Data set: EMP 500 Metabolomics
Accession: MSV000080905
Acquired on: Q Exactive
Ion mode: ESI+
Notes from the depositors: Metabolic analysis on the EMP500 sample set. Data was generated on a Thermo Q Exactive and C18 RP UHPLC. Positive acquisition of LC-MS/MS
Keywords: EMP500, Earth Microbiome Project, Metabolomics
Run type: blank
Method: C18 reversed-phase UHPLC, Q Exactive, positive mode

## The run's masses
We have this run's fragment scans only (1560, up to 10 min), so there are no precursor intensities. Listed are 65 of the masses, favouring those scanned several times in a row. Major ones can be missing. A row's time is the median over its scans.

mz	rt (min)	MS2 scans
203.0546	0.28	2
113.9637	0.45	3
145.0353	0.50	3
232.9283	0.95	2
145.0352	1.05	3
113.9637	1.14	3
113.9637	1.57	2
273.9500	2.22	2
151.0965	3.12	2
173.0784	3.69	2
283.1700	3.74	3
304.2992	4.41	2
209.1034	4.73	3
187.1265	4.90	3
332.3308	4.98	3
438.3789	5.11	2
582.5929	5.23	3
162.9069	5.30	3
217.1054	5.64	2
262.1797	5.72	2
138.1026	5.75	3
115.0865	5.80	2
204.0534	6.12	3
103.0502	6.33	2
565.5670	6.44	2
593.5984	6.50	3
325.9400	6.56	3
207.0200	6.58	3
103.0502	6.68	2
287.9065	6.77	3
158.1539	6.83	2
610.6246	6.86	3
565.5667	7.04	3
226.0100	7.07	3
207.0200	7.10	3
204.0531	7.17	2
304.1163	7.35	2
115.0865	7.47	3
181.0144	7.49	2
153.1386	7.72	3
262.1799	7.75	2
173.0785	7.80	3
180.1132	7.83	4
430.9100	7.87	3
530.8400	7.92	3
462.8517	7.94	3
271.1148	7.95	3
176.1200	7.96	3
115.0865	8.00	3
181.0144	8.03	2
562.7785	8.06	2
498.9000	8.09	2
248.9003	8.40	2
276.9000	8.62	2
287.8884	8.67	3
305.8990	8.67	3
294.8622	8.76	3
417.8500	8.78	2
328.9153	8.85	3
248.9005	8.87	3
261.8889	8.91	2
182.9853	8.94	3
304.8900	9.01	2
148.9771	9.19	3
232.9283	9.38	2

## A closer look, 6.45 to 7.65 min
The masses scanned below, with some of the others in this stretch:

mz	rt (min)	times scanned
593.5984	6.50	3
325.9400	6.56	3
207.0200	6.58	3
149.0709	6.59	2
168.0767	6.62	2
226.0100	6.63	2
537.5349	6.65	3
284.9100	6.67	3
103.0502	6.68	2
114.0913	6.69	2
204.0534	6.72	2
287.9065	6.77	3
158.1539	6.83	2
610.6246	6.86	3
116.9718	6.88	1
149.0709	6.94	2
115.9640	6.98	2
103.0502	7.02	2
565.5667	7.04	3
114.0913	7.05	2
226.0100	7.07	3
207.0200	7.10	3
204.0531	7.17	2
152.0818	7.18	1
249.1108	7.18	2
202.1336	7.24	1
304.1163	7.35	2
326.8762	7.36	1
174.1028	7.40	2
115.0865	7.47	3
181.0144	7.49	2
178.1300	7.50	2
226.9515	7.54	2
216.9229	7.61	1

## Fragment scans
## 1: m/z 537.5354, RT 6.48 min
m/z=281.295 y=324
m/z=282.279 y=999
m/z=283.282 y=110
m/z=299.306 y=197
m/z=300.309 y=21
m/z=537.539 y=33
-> Tentatively N-[2-(hexadecanoylamino)ethyl]hexadecanamide, CCCCCCCCCCCCCCCC(=O)NCCNC(=O)CCCCCCCCCCCCCCC or a related isomer (C34H68N2O2, [M+H]+). Likely class: Fatty Acyls.

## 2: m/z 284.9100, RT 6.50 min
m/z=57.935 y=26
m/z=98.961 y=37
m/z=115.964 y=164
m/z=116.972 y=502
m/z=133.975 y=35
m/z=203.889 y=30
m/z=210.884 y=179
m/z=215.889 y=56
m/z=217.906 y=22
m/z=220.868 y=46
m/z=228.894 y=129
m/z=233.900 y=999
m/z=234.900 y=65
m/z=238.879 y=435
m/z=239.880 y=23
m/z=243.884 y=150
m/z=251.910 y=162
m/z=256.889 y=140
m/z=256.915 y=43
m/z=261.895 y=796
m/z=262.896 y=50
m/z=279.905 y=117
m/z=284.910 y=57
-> Likely inorganic or metal-containing ion.

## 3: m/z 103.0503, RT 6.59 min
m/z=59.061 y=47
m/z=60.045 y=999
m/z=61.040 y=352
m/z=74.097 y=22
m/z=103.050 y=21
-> Likely Acetylurea, CC(=O)NC(N)=O (C3H6N2O2, [M+H]+).
Candidates for C3H6N2O2 [M+H]+, with the chance of each:
0.80 Acetylurea, CC(=O)NC(N)=O
0.20 something else

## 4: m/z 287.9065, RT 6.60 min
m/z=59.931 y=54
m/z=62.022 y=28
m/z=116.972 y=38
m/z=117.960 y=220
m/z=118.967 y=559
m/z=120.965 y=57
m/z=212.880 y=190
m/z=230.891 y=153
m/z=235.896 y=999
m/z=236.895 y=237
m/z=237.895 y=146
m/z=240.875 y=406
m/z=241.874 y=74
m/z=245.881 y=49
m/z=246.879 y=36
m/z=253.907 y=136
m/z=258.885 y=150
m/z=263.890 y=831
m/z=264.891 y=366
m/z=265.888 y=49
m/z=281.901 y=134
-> Likely inorganic or metal-containing ion.

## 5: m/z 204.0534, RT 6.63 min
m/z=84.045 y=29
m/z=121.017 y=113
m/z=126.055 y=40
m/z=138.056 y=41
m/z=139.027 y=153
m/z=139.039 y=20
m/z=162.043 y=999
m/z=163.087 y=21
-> Ion C8H11KN3O+, likely [M+K]+ of C8H11N3O; structure open. Likely class: Organonitrogen compounds. This ion alone may not settle the call.

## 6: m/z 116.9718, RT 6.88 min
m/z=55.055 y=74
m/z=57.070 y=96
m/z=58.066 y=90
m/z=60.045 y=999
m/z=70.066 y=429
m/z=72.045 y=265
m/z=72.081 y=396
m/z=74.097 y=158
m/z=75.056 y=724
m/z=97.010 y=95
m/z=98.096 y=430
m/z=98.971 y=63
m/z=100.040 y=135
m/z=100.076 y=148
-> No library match. Formula: undetermined.

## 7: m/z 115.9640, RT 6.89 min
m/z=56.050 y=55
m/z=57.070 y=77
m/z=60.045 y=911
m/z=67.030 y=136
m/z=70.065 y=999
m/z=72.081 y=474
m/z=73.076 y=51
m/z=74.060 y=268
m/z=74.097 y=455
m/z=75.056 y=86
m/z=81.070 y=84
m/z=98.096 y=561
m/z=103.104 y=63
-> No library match. Formula: undetermined.

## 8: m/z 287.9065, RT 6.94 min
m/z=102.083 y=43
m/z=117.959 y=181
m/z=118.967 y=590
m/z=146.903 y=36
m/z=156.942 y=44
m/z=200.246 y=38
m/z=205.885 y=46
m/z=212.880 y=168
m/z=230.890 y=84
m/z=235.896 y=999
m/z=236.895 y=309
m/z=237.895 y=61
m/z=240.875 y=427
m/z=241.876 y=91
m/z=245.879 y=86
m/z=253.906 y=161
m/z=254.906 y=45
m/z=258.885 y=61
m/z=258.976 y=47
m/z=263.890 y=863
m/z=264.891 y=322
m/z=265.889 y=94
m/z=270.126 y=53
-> Likely inorganic or metal-containing ion.

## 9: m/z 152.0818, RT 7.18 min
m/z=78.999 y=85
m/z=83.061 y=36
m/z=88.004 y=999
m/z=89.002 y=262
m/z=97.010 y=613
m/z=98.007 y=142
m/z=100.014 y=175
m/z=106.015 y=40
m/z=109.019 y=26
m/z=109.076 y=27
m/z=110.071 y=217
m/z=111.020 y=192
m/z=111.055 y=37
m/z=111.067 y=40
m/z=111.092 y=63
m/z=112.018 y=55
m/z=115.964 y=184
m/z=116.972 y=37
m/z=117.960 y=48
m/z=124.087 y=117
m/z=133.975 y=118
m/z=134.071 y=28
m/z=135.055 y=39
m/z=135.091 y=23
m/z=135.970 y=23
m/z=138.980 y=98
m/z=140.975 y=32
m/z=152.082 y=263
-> Best ion formula, uncertain: C7H10N3O+.

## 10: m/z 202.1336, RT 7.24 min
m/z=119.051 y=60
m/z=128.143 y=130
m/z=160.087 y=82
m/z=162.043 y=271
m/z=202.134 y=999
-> Best ion formula, uncertain: C12H16N3+.

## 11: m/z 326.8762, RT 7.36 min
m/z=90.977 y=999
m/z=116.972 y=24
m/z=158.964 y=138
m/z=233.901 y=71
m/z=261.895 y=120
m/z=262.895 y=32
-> Likely inorganic or metal-containing ion.

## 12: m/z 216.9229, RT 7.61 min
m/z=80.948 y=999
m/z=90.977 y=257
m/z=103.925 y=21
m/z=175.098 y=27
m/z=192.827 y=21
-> Likely inorganic or metal-containing ion.

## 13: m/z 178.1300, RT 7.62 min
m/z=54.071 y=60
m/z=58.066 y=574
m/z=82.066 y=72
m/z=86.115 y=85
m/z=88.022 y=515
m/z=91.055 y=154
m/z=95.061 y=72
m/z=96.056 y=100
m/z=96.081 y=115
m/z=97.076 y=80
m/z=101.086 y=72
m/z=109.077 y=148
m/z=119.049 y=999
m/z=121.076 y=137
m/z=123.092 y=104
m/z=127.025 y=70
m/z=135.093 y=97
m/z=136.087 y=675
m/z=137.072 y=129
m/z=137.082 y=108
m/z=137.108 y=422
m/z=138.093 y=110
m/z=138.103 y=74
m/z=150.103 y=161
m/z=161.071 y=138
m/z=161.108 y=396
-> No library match. Formula: undetermined. Fragments with one fitting formula: 97.076 C5H9N2+, 96.081 C6H10N+, 58.066 C3H8N+.

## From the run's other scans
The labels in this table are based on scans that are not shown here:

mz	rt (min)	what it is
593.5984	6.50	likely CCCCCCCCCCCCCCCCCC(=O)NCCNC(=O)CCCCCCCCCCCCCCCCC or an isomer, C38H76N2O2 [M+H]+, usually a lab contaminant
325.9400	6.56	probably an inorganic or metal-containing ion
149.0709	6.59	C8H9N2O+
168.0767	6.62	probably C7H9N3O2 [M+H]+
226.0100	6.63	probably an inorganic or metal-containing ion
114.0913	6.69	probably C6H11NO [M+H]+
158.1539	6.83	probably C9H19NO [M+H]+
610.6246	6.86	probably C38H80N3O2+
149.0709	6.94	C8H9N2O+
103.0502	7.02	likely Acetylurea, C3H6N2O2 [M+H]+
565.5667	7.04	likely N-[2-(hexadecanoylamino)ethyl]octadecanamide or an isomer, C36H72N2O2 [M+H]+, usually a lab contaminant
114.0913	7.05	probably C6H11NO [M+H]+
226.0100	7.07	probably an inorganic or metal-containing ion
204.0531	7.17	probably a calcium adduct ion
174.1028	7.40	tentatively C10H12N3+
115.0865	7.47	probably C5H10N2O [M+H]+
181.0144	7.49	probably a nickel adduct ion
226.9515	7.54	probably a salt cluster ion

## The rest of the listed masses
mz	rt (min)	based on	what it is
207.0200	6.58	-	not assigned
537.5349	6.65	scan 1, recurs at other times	tentatively N-[2-(hexadecanoylamino)ethyl]hexadecanamide or an isomer, C34H68N2O2 [M+H]+, usually a lab contaminant (perhaps background, or a peak's tail)
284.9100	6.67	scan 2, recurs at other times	probably an inorganic or metal-containing ion (perhaps background, or a peak's tail)
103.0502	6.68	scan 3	likely Acetylurea, C3H6N2O2 [M+H]+
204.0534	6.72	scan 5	probably C8H11N3O [M+K]+
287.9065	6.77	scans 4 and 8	probably an inorganic or metal-containing ion
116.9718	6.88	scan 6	not assigned
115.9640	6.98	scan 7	not assigned
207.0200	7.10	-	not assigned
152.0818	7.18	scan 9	tentatively C7H10N3O+
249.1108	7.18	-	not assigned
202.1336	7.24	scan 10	tentatively C12H16N3+
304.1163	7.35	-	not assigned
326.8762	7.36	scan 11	probably an inorganic or metal-containing ion
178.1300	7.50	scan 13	not assigned
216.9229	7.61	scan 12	probably an inorganic or metal-containing ion